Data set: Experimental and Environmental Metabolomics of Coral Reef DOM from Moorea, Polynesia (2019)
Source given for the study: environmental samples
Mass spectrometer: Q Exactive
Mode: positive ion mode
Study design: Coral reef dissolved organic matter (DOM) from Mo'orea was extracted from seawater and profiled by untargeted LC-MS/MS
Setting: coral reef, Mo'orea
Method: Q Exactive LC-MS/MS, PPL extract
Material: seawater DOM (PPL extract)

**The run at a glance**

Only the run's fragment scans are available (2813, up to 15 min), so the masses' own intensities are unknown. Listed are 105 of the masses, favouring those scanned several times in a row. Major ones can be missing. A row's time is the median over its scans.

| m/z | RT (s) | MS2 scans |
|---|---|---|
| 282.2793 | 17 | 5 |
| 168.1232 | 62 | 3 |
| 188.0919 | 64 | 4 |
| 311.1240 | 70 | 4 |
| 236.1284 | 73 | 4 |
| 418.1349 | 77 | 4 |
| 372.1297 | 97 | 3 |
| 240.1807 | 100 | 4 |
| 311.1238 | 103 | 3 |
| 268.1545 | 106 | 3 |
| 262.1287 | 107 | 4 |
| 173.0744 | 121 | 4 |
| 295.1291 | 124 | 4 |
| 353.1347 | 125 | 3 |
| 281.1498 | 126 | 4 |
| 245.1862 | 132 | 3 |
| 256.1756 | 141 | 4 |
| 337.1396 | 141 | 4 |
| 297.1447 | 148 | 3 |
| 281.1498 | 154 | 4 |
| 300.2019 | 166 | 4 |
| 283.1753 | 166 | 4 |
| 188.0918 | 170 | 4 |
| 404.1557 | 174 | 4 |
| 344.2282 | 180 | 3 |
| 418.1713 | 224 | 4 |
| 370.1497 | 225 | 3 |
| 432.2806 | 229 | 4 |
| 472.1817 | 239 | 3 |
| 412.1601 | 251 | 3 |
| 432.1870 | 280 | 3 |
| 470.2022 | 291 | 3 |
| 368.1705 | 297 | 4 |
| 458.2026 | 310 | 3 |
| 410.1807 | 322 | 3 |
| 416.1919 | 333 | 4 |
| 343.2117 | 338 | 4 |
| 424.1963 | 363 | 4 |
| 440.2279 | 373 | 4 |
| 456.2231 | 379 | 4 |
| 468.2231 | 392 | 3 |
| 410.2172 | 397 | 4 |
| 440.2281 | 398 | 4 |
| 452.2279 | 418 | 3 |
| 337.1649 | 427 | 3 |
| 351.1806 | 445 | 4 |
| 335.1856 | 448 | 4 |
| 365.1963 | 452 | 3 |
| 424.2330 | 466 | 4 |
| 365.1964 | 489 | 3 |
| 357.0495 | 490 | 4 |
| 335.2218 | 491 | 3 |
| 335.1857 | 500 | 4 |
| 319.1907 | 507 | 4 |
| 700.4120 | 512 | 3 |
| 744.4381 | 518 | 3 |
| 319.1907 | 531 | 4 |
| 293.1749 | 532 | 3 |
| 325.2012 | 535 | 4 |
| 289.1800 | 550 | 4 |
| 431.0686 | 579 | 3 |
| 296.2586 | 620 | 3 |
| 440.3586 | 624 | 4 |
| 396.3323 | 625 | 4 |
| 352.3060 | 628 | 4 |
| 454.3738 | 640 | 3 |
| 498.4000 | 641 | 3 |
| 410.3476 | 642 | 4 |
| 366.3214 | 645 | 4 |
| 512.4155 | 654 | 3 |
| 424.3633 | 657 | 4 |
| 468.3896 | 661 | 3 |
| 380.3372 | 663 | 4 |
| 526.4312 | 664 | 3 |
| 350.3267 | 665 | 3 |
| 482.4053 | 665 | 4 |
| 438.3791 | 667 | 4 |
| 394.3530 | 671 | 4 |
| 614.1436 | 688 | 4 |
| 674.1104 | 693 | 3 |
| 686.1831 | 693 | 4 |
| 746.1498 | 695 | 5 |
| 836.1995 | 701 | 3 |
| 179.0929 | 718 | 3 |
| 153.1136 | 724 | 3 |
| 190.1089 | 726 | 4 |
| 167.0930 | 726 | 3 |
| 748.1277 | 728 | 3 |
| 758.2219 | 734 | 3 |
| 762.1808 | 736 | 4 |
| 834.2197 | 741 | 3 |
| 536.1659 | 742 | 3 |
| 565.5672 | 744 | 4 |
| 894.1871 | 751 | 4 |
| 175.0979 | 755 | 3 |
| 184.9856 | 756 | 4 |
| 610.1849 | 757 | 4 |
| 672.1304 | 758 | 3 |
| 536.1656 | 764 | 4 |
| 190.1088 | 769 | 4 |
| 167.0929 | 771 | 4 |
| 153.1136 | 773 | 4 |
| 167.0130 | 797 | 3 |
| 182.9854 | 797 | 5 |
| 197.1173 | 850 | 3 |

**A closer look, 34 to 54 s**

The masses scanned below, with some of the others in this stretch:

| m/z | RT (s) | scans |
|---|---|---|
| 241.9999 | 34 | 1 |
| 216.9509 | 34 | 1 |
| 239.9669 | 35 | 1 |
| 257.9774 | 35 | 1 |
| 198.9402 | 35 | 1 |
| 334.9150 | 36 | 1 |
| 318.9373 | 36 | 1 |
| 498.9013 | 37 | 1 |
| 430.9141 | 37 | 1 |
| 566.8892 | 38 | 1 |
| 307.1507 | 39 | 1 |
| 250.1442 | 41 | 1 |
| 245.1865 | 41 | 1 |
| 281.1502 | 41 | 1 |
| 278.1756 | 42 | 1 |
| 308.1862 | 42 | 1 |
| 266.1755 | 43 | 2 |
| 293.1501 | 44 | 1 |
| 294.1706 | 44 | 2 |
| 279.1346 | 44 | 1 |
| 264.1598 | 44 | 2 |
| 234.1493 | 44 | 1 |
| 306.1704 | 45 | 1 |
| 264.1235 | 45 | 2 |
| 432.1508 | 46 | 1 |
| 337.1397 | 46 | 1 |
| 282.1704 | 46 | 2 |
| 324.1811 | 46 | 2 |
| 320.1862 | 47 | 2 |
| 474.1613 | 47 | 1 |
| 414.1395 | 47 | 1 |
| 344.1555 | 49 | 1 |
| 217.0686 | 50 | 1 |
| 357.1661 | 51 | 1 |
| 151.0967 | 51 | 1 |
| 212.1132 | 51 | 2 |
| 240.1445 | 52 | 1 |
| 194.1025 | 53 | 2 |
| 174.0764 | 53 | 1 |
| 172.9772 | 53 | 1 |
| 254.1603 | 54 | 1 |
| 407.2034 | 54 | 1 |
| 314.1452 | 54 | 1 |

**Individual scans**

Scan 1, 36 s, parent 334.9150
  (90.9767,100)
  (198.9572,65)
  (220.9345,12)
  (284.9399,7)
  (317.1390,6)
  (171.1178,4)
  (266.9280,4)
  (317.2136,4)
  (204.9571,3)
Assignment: Reads as inorganic or metal-containing ion.

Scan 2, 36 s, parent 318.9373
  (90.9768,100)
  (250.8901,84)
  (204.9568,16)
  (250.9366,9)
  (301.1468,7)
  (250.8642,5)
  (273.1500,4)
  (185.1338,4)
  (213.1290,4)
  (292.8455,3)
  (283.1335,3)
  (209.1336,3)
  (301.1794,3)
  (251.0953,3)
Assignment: Reads as inorganic or metal-containing ion.

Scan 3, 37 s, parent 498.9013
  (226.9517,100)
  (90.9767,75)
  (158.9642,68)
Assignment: Reads as salt cluster ion.

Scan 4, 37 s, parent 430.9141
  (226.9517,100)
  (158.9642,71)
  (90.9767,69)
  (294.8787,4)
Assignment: Reads as salt cluster ion.

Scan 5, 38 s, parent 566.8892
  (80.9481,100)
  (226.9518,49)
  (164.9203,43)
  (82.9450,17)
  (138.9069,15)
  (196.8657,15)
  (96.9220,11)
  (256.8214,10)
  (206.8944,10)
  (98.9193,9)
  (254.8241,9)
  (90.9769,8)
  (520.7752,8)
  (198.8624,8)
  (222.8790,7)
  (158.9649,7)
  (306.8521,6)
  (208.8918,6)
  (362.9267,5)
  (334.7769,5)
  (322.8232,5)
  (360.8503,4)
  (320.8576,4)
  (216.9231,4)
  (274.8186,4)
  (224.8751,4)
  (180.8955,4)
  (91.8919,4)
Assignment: Reads as salt cluster ion.

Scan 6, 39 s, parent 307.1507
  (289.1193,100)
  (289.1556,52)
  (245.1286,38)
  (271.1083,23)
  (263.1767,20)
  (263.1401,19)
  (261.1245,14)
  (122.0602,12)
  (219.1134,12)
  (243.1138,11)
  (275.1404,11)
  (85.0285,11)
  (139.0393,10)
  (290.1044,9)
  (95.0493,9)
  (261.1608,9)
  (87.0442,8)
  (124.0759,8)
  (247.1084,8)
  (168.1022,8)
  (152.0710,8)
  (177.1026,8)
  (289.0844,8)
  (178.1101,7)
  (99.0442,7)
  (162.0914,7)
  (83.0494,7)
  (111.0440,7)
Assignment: Ion formula probably C15H24NaO5+. This spectrum alone may not be enough to confirm it.

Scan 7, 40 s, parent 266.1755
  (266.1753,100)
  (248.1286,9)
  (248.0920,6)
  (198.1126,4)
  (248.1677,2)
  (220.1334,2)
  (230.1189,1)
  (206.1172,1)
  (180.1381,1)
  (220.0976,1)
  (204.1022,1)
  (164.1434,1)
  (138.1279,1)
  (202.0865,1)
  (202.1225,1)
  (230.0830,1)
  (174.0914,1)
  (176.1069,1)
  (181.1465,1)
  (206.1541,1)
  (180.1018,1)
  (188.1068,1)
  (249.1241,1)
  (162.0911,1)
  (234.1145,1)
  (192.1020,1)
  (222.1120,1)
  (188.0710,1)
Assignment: Composition C15H24NO3+; not identified further. This scan alone may not settle the call.

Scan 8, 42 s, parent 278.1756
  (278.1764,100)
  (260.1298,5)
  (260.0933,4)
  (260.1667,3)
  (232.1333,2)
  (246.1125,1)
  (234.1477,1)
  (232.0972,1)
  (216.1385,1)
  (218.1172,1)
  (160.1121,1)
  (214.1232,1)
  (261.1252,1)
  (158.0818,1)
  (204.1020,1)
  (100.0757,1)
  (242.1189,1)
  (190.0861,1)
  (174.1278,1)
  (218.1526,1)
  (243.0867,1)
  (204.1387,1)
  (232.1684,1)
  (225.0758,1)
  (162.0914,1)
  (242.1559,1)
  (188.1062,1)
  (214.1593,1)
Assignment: Ion formula probably C16H24NO3+.

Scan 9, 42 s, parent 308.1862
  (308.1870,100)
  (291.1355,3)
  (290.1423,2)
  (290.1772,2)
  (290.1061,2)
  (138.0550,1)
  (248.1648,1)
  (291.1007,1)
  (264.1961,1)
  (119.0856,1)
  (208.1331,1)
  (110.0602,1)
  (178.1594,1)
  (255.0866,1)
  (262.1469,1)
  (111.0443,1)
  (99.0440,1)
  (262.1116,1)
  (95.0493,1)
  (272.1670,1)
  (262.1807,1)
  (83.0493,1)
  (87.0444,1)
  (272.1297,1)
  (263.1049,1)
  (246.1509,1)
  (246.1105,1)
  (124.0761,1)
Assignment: Composition C17H26NO4+; not identified further. This scan alone may not settle the call.

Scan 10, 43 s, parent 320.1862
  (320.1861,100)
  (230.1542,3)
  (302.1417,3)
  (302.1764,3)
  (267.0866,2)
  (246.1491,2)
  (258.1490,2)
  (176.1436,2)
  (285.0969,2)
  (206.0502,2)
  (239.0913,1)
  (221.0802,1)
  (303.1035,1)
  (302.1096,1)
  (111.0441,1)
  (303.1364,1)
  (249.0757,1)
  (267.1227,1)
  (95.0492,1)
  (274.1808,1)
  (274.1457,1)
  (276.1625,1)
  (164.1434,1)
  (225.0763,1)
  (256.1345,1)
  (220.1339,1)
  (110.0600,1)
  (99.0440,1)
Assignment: Ion formula probably C18H26NO4+. This scan alone may not settle the call.
Peaks:
320.1861 C18H26NO4+ precursor
302.1764 C18H24NO3+ loss of H2O
274.1808 C17H24NO2+ loss of CH2O2
258.1490 C16H20NO2+ loss of C2H6O2
256.1345 C16H18NO2+
246.1491 C15H20NO2+ loss of C3H6O2
230.1542 C15H20NO+ loss of C3H6O3
221.0802 C12H13O4+ loss of C6H13N
220.1339 C13H18NO2+
176.1436 C12H18N+
164.1434 C11H18N+
111.0441 C6H7O2+
110.0600 C6H8NO+
99.0440 C5H7O2+
95.0492 C6H7O+

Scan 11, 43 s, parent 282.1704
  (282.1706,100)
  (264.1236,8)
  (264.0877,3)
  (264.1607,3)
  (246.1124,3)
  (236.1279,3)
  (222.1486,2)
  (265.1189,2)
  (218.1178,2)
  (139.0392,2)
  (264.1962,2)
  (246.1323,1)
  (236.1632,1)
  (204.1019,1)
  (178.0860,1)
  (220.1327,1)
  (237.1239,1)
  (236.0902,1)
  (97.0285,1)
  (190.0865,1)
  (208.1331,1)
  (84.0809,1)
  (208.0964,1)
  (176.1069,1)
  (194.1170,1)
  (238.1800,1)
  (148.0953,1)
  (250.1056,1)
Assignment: Ion C15H24NO4+, likely [M+H]+ of C15H23NO4; structure open.

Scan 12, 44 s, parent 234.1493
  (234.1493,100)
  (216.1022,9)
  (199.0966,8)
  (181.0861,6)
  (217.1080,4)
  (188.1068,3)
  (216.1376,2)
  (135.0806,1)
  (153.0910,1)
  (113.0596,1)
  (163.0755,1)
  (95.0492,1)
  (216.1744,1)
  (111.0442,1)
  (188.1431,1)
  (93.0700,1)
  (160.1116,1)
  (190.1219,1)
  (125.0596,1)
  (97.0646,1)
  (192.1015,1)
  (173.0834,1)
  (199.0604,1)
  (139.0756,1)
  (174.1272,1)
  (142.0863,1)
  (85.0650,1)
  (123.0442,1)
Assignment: Composition C14H20NO2+; not identified further. This scan alone may not settle the call.

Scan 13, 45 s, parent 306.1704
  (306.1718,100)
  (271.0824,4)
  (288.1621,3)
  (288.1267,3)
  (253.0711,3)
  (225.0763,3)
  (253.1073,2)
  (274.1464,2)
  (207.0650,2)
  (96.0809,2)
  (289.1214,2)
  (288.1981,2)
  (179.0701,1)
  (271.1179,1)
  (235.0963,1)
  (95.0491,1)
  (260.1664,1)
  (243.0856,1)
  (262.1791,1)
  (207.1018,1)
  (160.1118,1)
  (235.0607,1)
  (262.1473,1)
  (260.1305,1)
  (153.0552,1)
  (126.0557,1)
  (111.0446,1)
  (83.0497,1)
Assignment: Composition C17H24NO4+; not identified further.

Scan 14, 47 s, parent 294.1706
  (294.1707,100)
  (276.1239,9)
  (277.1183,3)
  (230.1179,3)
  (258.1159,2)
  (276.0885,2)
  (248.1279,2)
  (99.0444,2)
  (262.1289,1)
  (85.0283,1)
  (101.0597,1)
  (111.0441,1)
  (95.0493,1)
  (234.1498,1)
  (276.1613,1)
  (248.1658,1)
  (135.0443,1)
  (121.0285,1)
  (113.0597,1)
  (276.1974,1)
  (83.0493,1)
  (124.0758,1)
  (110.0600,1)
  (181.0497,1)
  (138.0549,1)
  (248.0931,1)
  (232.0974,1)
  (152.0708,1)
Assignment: Composition C16H24NO4+; not identified further. This scan alone may not settle the call.
Peaks:
294.1707 C16H24NO4+ precursor
248.1658 C15H22NO2+ loss of CH2O2
248.1279 C14H18NO3+ loss of C2H6O
234.1498 C14H20NO2+ loss of C2H4O2
232.0974 C13H14NO3+
230.1179 C14H16NO2+
181.0497 C9H9O4+
152.0708 C8H10NO2+
138.0549 C7H8NO2+
135.0443 C8H7O2+
124.0758 C7H10NO+
121.0285 C7H5O2+
113.0597 C6H9O2+
111.0441 C6H7O2+
110.0600 C6H8NO+
101.0597 C5H9O2+
99.0444 C5H7O2+
95.0493 C6H7O+
85.0283 C4H5O2+
83.0493 C5H7O+

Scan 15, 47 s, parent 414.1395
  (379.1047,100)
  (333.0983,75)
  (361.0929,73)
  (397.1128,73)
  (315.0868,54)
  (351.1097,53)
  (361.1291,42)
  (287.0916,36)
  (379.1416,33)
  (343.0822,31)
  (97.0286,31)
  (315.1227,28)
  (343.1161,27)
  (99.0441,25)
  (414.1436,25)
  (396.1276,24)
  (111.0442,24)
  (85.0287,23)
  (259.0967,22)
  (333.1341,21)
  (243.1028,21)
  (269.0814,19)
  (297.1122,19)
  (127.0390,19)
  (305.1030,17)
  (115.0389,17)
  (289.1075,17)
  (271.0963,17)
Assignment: Ion C18H24NO10+, likely [M+NH4]+ of C18H20O10; structure open.
Peaks:
414.1436 C18H24NO10+ precursor
397.1128 C18H21O10+ loss of NH3
361.0929 C18H17O8+ loss of 2 H2O + NH3
343.0822 C18H15O7+
333.0983 C17H17O7+
315.0868 C17H15O6+
305.1030 C16H17O6+
289.1075 C16H17O5+
287.0916 C16H15O5+
271.0963 C16H15O4+
269.0814 C16H13O4+
259.0967 C15H15O4+
243.1028 C15H15O3+
127.0390 C6H7O3+
115.0389 C5H7O3+
111.0442 C6H7O2+
99.0441 C5H7O2+
97.0286 C5H5O2+
85.0287 C4H5O2+

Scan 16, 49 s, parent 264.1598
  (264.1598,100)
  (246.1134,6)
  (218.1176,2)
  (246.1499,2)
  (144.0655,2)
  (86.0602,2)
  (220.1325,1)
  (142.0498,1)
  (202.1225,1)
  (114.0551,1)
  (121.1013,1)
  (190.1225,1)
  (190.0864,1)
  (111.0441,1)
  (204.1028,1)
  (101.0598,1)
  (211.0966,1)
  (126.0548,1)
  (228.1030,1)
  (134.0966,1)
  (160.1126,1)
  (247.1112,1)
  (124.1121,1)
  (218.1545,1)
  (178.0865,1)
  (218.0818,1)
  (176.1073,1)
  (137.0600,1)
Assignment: Composition C15H22NO3+; not identified further.
Peaks:
264.1598 C15H22NO3+ precursor
246.1499 C15H20NO2+ loss of H2O
220.1325 C13H18NO2+ loss of C2H4O
218.1545 C14H20NO+ loss of CH2O2
218.1176 C13H16NO2+ loss of C2H6O
204.1028 C12H14NO2+ loss of C3H8O
202.1225 C13H16NO+ loss of C2H6O2
190.1225 C12H16NO+ loss of C3H6O2
190.0864 C11H12NO2+ loss of C4H10O
178.0865 C10H12NO2+ loss of C5H10O
176.1073 C11H14NO+ loss of C4H8O2
160.1126 C11H14N+
144.0655 C6H10NO3+
142.0498 C6H8NO3+
137.0600 C8H9O2+
134.0966 C9H12N+
126.0548 C6H8NO2+
124.1121 C8H14N+
121.1013 C9H13+
114.0551 C5H8NO2+
111.0441 C6H7O2+
101.0598 C5H9O2+
86.0602 C4H8NO+

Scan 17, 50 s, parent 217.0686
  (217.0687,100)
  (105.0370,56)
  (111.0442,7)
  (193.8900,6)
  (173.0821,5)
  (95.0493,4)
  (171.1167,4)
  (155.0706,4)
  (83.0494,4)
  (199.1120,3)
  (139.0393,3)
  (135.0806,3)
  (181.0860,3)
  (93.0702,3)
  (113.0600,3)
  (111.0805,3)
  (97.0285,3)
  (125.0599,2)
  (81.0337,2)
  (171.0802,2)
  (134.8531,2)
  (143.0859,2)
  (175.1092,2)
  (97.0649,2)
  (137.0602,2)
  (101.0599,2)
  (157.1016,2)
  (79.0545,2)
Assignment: Ion formula probably C7H14NaO6+. This scan alone may not settle the call.

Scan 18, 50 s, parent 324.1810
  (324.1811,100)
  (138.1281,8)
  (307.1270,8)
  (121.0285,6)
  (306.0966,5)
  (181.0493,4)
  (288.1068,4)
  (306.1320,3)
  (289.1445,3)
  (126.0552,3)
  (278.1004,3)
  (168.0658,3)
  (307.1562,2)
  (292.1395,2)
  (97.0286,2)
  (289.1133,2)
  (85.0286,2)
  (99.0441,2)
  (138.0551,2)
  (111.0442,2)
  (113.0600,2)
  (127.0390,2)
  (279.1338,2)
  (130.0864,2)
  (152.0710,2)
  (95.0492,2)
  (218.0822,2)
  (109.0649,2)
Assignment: Ion formula probably C17H26NO5+.
Peaks:
324.1811 C17H26NO5+ precursor
289.1445 C17H21O4+ loss of H2O + NH3
181.0493 C9H9O4+
168.0658 C8H10NO3+
152.0710 C8H10NO2+
138.1281 C9H16N+
138.0551 C7H8NO2+
130.0864 C6H12NO2+
127.0390 C6H7O3+
126.0552 C6H8NO2+
121.0285 C7H5O2+
113.0600 C6H9O2+
111.0442 C6H7O2+
109.0649 C7H9O+
99.0441 C5H7O2+
97.0286 C5H5O2+
95.0492 C6H7O+
85.0286 C4H5O2+

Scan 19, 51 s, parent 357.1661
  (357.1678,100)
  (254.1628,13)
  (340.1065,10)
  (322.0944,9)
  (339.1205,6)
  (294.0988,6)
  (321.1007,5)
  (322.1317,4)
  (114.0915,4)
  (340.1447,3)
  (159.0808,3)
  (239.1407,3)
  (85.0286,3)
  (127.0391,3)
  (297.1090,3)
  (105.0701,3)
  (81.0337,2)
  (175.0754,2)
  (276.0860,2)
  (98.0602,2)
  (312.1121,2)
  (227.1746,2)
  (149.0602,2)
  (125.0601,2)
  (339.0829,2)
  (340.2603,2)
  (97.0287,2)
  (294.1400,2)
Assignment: Ion formula probably C16H25N2O7+. This ion alone may not settle the call.
Peaks:
357.1678 C16H25N2O7+ precursor
297.1090 C13H17N2O6+ loss of C3H8O
294.0988 C14H16NO6+
276.0860 C14H14NO5+
254.1628 C13H22N2O3+•
175.0754 C11H11O2+
159.0808 C11H11O+
149.0602 C9H9O2+
127.0391 C6H7O3+
125.0601 C7H9O2+
114.0915 C6H12NO+
105.0701 C8H9+
98.0602 C5H8NO+
97.0287 C5H5O2+
85.0286 C4H5O2+
81.0337 C5H5O+

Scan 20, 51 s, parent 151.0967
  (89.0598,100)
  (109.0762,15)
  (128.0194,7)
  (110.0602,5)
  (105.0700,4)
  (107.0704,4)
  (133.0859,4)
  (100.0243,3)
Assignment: [M+H]+ of C6H14O4, probably Triethylene glycol, OCCOCCOCCO. Likely class: Organooxygen compounds.
Structure candidates for C6H14O4 [M+H]+, most likely first:
Triethylene glycol, OCCOCCOCCO (0.80)
other (0.20)
Peaks:
89.0598 C4H9O2+ from *CCOCCO

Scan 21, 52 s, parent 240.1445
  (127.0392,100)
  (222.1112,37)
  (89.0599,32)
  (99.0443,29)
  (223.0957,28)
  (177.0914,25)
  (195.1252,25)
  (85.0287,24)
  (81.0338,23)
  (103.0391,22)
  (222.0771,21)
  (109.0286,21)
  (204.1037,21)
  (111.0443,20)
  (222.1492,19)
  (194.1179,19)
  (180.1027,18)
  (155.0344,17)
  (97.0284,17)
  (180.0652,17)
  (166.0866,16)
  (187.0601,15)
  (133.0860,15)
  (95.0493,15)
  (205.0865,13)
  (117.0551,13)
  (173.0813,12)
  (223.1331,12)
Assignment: Ion formula probably C9H22NO6+. This spectrum alone may not be enough to confirm it.
Peaks:
173.0813 C8H13O4+
133.0860 C6H13O3+
127.0392 C6H7O3+
117.0551 C5H9O3+
111.0443 C6H7O2+
109.0286 C6H5O2+
103.0391 C4H7O3+
99.0443 C5H7O2+
97.0284 C5H5O2+
95.0493 C6H7O+
89.0599 C4H9O2+
85.0287 C4H5O2+
81.0338 C5H5O+

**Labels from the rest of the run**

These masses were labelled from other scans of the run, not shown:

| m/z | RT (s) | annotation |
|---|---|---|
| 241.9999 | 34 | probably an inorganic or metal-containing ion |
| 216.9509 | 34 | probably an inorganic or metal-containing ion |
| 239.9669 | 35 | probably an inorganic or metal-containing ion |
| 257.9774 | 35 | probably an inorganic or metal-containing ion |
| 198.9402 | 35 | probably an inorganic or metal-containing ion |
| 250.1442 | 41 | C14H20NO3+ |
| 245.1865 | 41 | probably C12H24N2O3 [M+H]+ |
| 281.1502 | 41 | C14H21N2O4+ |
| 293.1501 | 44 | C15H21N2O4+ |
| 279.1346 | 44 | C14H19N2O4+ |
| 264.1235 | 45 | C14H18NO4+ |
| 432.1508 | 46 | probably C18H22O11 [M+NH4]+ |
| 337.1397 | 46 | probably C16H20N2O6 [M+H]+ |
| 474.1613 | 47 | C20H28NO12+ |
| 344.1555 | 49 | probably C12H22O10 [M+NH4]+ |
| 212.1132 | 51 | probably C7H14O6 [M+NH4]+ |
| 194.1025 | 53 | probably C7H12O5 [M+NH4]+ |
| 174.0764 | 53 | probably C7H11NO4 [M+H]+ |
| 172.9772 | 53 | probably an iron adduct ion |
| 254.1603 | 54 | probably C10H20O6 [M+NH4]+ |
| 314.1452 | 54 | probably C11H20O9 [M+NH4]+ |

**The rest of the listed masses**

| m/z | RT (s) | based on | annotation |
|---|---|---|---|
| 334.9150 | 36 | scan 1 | probably an inorganic or metal-containing ion |
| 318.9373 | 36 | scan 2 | probably an inorganic or metal-containing ion |
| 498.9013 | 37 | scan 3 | probably a salt cluster ion |
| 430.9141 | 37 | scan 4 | probably a salt cluster ion |
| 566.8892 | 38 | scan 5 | probably a salt cluster ion |
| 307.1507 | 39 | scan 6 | tentatively C15H24NaO5+ |
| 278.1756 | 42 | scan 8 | tentatively C16H24NO3+ |
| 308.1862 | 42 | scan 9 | probably C17H26NO4+ |
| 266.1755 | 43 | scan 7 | probably C15H24NO3+ |
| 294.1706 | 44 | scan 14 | probably C16H24NO4+ |
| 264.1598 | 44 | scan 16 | C15H22NO3+ |
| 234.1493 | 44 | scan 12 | probably C14H20NO2+ |
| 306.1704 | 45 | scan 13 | probably C17H24NO4+ |
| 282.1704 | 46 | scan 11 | probably C15H23NO4 [M+H]+ |
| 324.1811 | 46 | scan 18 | tentatively C17H26NO5+ |
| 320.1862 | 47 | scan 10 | tentatively C18H26NO4+ |
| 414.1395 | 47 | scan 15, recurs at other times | probably C18H20O10 [M+NH4]+ (perhaps background, or a peak's tail) |
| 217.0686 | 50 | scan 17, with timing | probably [M+Na]+ of the molecule that gives 212.1132 (C7H14O6) |
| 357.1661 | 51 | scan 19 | tentatively C16H25N2O7+ |
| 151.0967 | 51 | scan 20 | likely Triethylene glycol, C6H14O4 [M+H]+, usually a lab contaminant |
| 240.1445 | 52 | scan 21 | tentatively C9H22NO6+ |
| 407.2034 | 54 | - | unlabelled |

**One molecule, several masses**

- At 51 s, 2 masses probably come from one molecule, C7H14O6: 212.1132 [M+NH4]+ and 217.0686 [M+Na]+.